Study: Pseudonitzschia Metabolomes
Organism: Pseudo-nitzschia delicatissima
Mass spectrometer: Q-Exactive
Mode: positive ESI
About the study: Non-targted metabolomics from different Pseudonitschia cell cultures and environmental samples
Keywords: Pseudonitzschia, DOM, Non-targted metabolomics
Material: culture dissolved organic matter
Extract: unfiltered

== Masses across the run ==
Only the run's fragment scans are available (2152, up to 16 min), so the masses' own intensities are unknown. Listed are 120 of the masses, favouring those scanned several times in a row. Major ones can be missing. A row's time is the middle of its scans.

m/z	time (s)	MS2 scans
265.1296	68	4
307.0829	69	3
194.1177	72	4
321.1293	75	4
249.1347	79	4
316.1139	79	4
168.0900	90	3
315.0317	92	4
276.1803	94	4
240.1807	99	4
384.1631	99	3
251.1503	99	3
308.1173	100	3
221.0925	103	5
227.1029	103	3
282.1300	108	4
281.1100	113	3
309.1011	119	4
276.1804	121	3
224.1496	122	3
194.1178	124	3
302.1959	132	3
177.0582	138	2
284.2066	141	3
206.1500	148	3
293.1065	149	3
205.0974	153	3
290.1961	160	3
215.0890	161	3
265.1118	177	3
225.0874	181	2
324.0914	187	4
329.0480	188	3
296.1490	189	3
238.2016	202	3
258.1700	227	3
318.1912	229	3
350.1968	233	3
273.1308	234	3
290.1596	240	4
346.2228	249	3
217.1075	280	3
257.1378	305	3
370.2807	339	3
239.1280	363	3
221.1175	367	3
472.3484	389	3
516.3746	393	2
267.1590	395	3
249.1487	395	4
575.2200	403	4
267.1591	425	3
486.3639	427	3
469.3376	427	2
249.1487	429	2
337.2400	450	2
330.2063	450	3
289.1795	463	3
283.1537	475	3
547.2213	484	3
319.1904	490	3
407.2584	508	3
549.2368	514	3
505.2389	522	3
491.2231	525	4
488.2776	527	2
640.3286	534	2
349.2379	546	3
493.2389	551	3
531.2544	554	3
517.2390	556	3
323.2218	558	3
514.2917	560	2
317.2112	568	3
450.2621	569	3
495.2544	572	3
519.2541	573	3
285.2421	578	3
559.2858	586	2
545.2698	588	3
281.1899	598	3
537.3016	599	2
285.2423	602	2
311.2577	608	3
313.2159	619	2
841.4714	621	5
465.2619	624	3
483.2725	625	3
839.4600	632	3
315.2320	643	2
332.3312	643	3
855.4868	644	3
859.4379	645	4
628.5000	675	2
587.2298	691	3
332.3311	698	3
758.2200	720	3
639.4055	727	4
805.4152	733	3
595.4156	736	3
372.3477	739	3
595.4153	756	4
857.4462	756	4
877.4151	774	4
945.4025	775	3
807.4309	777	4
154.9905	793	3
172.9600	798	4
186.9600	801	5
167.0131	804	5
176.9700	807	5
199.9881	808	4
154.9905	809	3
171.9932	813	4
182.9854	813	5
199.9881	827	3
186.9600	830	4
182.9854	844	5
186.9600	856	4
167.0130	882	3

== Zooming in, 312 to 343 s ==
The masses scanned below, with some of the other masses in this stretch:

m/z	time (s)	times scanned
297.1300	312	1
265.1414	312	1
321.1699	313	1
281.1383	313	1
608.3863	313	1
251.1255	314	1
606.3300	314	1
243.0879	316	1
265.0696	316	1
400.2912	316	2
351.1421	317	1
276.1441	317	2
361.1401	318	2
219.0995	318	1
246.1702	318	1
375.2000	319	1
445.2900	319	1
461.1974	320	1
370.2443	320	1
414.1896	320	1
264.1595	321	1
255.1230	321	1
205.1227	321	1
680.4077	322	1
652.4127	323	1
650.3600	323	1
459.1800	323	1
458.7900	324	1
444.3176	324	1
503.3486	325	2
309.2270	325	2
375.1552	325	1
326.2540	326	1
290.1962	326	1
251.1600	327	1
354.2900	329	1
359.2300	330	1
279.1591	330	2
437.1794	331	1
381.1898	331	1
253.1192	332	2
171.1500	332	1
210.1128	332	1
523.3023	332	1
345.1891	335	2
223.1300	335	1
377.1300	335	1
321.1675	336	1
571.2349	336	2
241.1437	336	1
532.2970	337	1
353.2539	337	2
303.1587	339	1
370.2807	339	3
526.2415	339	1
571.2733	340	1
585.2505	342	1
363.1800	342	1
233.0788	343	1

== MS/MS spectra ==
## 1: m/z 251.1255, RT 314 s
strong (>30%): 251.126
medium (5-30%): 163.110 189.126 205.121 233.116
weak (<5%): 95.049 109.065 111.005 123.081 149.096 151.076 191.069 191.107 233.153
C12H20NaO4+; most likely C12H20O4 as [M+Na]+. No structure assigned. Confidence 0.80.
Fragment ions: 95.049 C6H7O+; 109.065 C7H9O+; 111.005 C3H4NaO3+; 123.081 C8H11O+; 149.096 C10H13O+; 151.076 C9H11O2+; 163.110 C9H16NaO+; 189.126 C11H18NaO+; 191.069 C9H12NaO3+; 191.107 C12H15O2+; 205.121 C11H18NaO2+; 233.116 C12H18NaO3+; 251.126 C12H20NaO4+ precursor

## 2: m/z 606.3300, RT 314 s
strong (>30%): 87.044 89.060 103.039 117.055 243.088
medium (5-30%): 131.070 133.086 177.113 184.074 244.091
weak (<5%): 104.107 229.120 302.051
By mass alone: 133.086 C6H13O3+, 117.055 C5H9O3+, 103.039 C4H7O3+, 89.060 C4H9O2+, 87.044 C4H7O2+.

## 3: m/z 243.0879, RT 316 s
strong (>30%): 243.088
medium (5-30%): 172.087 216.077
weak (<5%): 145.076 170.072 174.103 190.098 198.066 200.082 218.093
Putatively lumichrome (C12H10N4O2, [M+H]+): Cc1cc2nc3nc(O)nc(O)c3nc2cc1C.
Fragment ions: 172.087 C10H10N3+; 198.066 C11H8N3O+; 200.082 C11H10N3O+; 216.077 C11H10N3O2+; 243.088 C12H11N4O2+ precursor

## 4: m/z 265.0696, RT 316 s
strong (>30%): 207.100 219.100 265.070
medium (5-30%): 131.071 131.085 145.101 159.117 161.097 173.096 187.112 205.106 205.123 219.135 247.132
Appears at about the same time as scan 3, and together they fit one molecule, C12H10N4O2, as [M+H]+ there and [M+Na]+ here. The ion is then C12H10N4NaO2+.

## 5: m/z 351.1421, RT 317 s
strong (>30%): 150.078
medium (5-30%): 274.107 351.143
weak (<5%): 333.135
By mass alone: 150.078 C6H8N5+. Tentative formulas, best first: C14H19N6O5+, score 0.15.

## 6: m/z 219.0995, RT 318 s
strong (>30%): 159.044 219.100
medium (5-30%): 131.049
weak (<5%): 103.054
Ion formula C11H16NaO3+; adduct and structure open. Another ion of the same compound would help confirm this. Much of the strong signal is not assigned to this ion.

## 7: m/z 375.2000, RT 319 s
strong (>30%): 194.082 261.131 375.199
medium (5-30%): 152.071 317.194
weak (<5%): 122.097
Tentative composition C16H32NaO8+. This scan alone may not settle the call.

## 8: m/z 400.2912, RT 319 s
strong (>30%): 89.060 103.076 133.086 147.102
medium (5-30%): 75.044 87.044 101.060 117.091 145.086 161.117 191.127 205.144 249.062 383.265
C18H42NO8+; most likely C18H38O8 as [M+NH4]+. No structure assigned. Confidence 0.83.
Fragment ions: 75.044 C3H7O2+; 87.044 C4H7O2+; 89.060 C4H9O2+; 101.060 C5H9O2+; 103.076 C5H11O2+; 117.091 C6H13O2+; 133.086 C6H13O3+; 145.086 C7H13O3+; 147.102 C7H15O3+; 161.117 C8H17O3+; 191.127 C9H19O4+; 205.144 C10H21O4+; 383.265 C18H39O8+

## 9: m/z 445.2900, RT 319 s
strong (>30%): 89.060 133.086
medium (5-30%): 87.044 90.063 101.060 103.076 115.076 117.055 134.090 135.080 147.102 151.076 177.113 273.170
By mass alone: 151.076 C9H11O2+, 147.102 C7H15O3+, 135.080 C9H11O+, 133.086 C6H13O3+, 117.055 C5H9O3+, 115.076 C6H11O2+, 103.076 C5H11O2+, 101.060 C5H9O2+, 89.060 C4H9O2+, 87.044 C4H7O2+.

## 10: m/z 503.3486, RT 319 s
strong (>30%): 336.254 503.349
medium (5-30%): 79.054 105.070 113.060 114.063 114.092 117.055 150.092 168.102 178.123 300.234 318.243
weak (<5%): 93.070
C29H47N2O5+; most likely C29H46N2O5 as [M+H]+. No structure assigned. Confidence 0.83.
Fragment ions: 79.054 C6H7+; 93.070 C7H9+; 105.070 C8H9+; 113.060 C6H9O2+; 114.092 C6H12NO+; 117.055 C5H9O3+; 150.092 C9H12NO+; 168.102 C9H14NO2+; 178.123 C11H16NO+; 300.234 C20H30NO+; 318.243 C20H32NO2+; 336.254 C20H34NO3+; 503.349 C29H47N2O5+ precursor

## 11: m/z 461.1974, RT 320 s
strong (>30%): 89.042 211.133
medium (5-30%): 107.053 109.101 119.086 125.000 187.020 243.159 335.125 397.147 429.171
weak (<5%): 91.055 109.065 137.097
Mass differences fit CH4O to 429.171. By mass alone: 119.086 C9H11+, 109.101 C8H13+.

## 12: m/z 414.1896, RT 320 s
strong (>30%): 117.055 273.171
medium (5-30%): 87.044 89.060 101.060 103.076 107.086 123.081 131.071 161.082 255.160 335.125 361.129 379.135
Tentative composition C21H29NNaO6+. Another ion of the same compound would help confirm this. Confidence 0.64.
Fragment ions: 87.044 C4H7O2+; 101.060 C5H9O2+; 103.076 C5H11O2+; 107.086 C8H11+; 117.055 C5H9O3+; 123.081 C8H11O+; 131.071 C6H11O3+; 161.082 C7H13O4+; 255.160 C14H23O4+; 273.171 C14H25O5+

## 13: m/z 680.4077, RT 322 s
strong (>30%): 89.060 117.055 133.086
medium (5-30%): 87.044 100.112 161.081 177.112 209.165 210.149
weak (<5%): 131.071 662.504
[M+NH4]+ of C29H58O16; best candidate, uncertain: COC(=O)COCCOCCOCCOCCOCCOCCOCCOCCOCCOCCOCCOCCOCCO. Confidence 0.68.
Structure candidates for C29H58O16 [M+NH4]+, most likely first: COC(=O)COCCOCCOCCOCCOCCOCCOCCOCCOCCOCCOCCOCCOCCO: 68%; O=C(O)CCOCCOCCOCCOCCOCCOCCOCCOCCOCCOCCOCCOCCOCCO: 3%; something else: 29%
Fragment ions: 87.044 C4H7O2+; 89.060 C4H9O2+; 117.055 C5H9O3+; 131.071 C6H11O3+; 133.086 C6H13O3+; 161.081 C7H13O4+; 177.112 C8H17O4+; 210.149 C12H20NO2+

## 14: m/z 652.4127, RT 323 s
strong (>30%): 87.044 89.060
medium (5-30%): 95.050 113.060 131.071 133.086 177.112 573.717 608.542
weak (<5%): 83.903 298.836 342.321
[M+NH4]+ of C28H58O15; best candidate, uncertain: HO-PEG14-OH, OCCOCCOCCOCCOCCOCCOCCOCCOCCOCCOCCOCCOCCOCCO. Confidence 0.68.
Structure candidates for C28H58O15 [M+NH4]+, most likely first: HO-PEG14-OH, OCCOCCOCCOCCOCCOCCOCCOCCOCCOCCOCCOCCOCCOCCO: 68%; something else: 32%
Fragment ions: 87.044 C4H7O2+; 89.060 C4H9O2+; 95.050 C6H7O+; 113.060 C6H9O2+; 131.071 C6H11O3+; 133.086 C6H13O3+; 177.112 C8H17O4+

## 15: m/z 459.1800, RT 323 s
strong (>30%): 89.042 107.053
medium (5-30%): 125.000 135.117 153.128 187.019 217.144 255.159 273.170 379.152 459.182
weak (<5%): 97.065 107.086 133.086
By mass alone: 153.128 C10H17O+, 135.117 C10H15+. Tentative formulas, best first: C23H32NaO6S+, score 0.10.

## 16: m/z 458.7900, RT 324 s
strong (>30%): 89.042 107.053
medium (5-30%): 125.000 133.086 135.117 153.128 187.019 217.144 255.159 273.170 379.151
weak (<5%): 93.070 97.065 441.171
By mass alone: 153.128 C10H17O+, 135.117 C10H15+, 133.086 C6H13O3+.

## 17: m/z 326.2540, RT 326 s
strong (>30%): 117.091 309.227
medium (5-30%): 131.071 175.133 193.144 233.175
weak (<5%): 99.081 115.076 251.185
Tentatively PPG (5), CC(O)COC(C)COC(C)COC(C)COC(C)CO or a related isomer (C15H32O6, [M+NH4]+). Confidence 0.57.
Structure candidates for C15H32O6 [M+NH4]+, most likely first: PPG (5), CC(O)COC(C)COC(C)COC(C)COC(C)CO: 33%; OCCCOCCCOCCCOCCCOCCCO: 22%; CC(O)COCC(C)OCC(C)OCC(C)OCC(C)O (in silico): 6%; CC(O)COC(C)COCC(C)OCC(C)OCC(C)O: 4%; CC(O)COCC(C)OC(C)COCC(C)OC(C)CO: 3%; something else: 32%
Fragment ions: 117.091 C6H13O2+; 131.071 C6H11O3+; 175.133 C9H19O3+; 193.144 C9H21O4+; 233.175 C12H25O4+; 309.227 C15H33O6+

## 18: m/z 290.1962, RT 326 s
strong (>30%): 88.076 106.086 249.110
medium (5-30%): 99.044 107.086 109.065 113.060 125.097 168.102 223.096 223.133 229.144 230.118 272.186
Mass differences fit H2O to 272.186. By mass alone: 125.097 C8H13O+, 113.060 C6H9O2+, 106.086 C4H12NO2+, 99.044 C5H7O2+, 88.076 C4H10NO+.

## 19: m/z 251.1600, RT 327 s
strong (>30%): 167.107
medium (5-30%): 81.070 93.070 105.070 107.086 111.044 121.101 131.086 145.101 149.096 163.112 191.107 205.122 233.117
Not annotated.

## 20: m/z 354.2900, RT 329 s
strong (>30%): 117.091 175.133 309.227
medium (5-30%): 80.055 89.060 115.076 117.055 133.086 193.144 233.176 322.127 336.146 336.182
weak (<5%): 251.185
By mass alone: 133.086 C6H13O3+, 117.091 C6H13O2+, 117.055 C5H9O3+, 115.076 C6H11O2+, 89.060 C4H9O2+.

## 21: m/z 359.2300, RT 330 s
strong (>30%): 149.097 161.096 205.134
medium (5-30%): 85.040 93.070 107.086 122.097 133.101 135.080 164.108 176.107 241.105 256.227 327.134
By mass alone: 164.108 C10H14NO+, 149.097 C10H13O+, 135.080 C9H11O+, 133.101 C10H13+, 122.097 C8H12N+, 107.086 C8H11+, 93.070 C7H9+, 85.040 C3H5N2O+.

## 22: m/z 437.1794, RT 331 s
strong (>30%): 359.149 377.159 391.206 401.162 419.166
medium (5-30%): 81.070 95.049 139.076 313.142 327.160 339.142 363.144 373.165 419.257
C22H29O9+; most likely C22H28O9 as [M+H]+. No structure assigned. This scan alone may not settle the call. Confidence 0.75.
Fragment ions: 81.070 C6H9+; 95.049 C6H7O+; 139.076 C8H11O2+; 327.160 C20H23O4+; 359.149 C20H23O6+; 363.144 C19H23O7+; 373.165 C21H25O6+; 377.159 C20H25O7+

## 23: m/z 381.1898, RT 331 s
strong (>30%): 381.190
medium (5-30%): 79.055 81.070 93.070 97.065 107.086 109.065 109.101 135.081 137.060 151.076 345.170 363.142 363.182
Tentative composition C20H29O7+. This scan alone may not settle the call. Confidence 0.65.
Fragment ions: 79.055 C6H7+; 81.070 C6H9+; 93.070 C7H9+; 97.065 C6H9O+; 107.086 C8H11+; 109.065 C7H9O+; 109.101 C8H13+; 135.081 C9H11O+; 137.060 C8H9O2+; 151.076 C9H11O2+; 345.170 C20H25O5+; 363.182 C20H27O6+; 381.190 C20H29O7+ precursor

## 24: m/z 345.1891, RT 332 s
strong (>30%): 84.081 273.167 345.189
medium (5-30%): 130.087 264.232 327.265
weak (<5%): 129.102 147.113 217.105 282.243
By mass alone: 147.113 C6H15N2O2+, 130.087 C6H12NO2+, 84.081 C5H10N+.

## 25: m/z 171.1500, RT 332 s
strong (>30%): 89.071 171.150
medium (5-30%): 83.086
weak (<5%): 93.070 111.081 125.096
C9H19N2O+; most likely C9H18N2O as [M+H]+. No structure assigned. Confidence 0.88.
Structure candidates for C9H18N2O [M+H]+, most likely first: 3-Cyclohexyl-1,1-dimethylurea, CN(C)C(=O)NC1CCCCC1: 24%; 1-Cyclohexyl-3-ethylurea, CCNC(=O)NC1CCCCC1: 5%; something else: 71%
Fragment ions: 83.086 C6H11+; 89.071 C3H9N2O+; 93.070 C7H9+; 111.081 C7H11O+; 125.096 C8H13O+; 171.150 C9H19N2O+ precursor

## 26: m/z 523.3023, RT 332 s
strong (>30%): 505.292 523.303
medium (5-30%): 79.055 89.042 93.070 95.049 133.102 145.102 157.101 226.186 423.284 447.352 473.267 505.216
Tentative composition C27H43N2O8+. This scan alone may not settle the call. Confidence 0.80.
Fragment ions: 79.055 C6H7+; 93.070 C7H9+; 95.049 C6H7O+; 133.102 C10H13+; 145.102 C11H13+; 157.101 C12H13+; 473.267 C26H37N2O6+; 505.292 C27H41N2O7+; 523.303 C27H43N2O8+ precursor

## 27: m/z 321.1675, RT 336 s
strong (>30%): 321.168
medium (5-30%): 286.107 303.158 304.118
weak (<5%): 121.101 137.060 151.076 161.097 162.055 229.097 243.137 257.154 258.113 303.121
C16H26NaO5+; most likely C16H26O5 as [M+Na]+. No structure assigned. Another ion of the same compound would help confirm this. Confidence 0.91.
Fragment ions: 121.101 C9H13+; 137.060 C8H9O2+; 151.076 C9H11O2+; 161.097 C11H13O+; 243.137 C16H19O2+; 303.158 C16H24NaO4+; 321.168 C16H26NaO5+ precursor

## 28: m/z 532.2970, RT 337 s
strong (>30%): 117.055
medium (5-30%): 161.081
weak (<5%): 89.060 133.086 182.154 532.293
Tentatively COC(=O)COCCOCCOCCOCCOCCOCCOCCOCCOCC(=O)OC or a related isomer (C22H42O13, [M+NH4]+). Confidence 0.52. Class: Carboxylic acids and derivatives.
Structure candidates for C22H42O13 [M+NH4]+, most likely first: COC(=O)COCCOCCOCCOCCOCCOCCOCCOCCOCC(=O)OC: 42%; O=C(O)CCOCCOCCOCCOCCOCCOCCOCCOCCOCCC(=O)O: 26%; something else: 32%
Fragment ions: 89.060 C4H9O2+; 117.055 C5H9O3+; 161.081 C7H13O4+; 532.293 C22H46NO13+ precursor

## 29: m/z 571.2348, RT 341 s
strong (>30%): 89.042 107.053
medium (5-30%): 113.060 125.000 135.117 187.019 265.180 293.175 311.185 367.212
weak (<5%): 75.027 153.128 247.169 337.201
By mass alone: 135.117 C10H15+, 113.060 C6H9O2+.

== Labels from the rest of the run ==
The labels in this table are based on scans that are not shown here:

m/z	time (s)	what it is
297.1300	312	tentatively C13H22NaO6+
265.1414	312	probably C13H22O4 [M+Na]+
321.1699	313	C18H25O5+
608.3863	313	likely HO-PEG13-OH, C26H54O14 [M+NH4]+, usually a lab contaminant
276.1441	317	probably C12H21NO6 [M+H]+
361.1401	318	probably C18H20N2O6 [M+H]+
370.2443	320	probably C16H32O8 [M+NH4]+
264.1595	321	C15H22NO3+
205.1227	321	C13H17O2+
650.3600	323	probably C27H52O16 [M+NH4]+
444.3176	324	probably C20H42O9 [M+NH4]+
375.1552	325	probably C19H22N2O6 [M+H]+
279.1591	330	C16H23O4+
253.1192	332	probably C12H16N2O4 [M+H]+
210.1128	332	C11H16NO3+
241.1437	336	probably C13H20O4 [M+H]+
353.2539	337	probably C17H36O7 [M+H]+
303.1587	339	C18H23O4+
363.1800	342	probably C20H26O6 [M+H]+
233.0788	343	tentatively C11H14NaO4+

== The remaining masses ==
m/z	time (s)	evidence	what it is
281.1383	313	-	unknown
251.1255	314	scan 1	probably C12H20O4 [M+Na]+
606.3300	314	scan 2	unknown
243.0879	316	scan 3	putatively lumichrome, C12H10N4O2 [M+H]+
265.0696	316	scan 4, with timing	probably [M+Na]+ of the molecule that gives 243.0879 (putatively lumichrome)
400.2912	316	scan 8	probably C18H38O8 [M+NH4]+
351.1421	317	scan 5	unknown
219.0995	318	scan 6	probably C11H16NaO3+ (the spectrum may be mixed)
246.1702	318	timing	probably [M+NH4]+ of the molecule that gives 251.1255 (C12H20O4)
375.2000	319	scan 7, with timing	probably [M+Na]+ of the molecule that gives 370.2443 (C16H32O8)
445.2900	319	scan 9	unknown
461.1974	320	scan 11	unknown
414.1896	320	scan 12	tentatively C21H29NNaO6+
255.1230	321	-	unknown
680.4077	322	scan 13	tentatively COC(=O)COCCOCCOCCOCCOCCOCCOCCOCCOCCOCCOCCOCCOCCO, C29H58O16 [M+NH4]+, usually a lab contaminant
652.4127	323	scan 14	tentatively HO-PEG14-OH, C28H58O15 [M+NH4]+, usually a lab contaminant
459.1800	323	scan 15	unknown
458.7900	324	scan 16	unknown
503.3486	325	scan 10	probably C29H46N2O5 [M+H]+
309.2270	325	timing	probably [M+H]+ of the molecule that gives 326.2540 (tentatively PPG (5) or an isomer), usually a lab contaminant
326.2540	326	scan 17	tentatively PPG (5) or an isomer, C15H32O6 [M+NH4]+, usually a lab contaminant
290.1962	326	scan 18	unknown
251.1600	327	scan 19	unknown
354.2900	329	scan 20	unknown
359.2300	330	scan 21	unknown
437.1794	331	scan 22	probably C22H28O9 [M+H]+
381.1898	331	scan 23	tentatively C20H29O7+
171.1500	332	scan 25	probably C9H18N2O [M+H]+
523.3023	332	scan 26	tentatively C27H43N2O8+
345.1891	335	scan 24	unknown
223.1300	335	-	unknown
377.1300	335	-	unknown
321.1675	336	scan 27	probably C16H26O5 [M+Na]+
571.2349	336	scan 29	unknown
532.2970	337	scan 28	tentatively COC(=O)COCCOCCOCCOCCOCCOCCOCCOCCOCC(=O)OC or an isomer, C22H42O13 [M+NH4]+, usually a lab contaminant
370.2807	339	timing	probably [M+NH4]+ of the molecule that gives 353.2539 (C17H36O7)
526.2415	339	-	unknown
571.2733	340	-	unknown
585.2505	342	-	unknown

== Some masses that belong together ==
- At 314 s, 2 masses probably come from one molecule, C12H20O4: 251.1255 [M+Na]+ and 246.1702 [M+NH4]+.
- At 316 s, 2 masses probably come from one molecule, putatively lumichrome (C12H10N4O2): 243.0879 [M+H]+ and 265.0696 [M+Na]+.
- At 320 s, 2 masses probably come from one molecule, C16H32O8: 370.2443 [M+NH4]+ and 375.2000 [M+Na]+.
- At 326 s, 2 masses probably come from one molecule, tentatively PPG (5) or an isomer (C15H32O6), usually a lab contaminant: 326.2540 [M+NH4]+ and 309.2270 [M+H]+.
- At 337 s, 2 masses probably come from one molecule, C17H36O7: 353.2539 [M+H]+ and 370.2807 [M+NH4]+.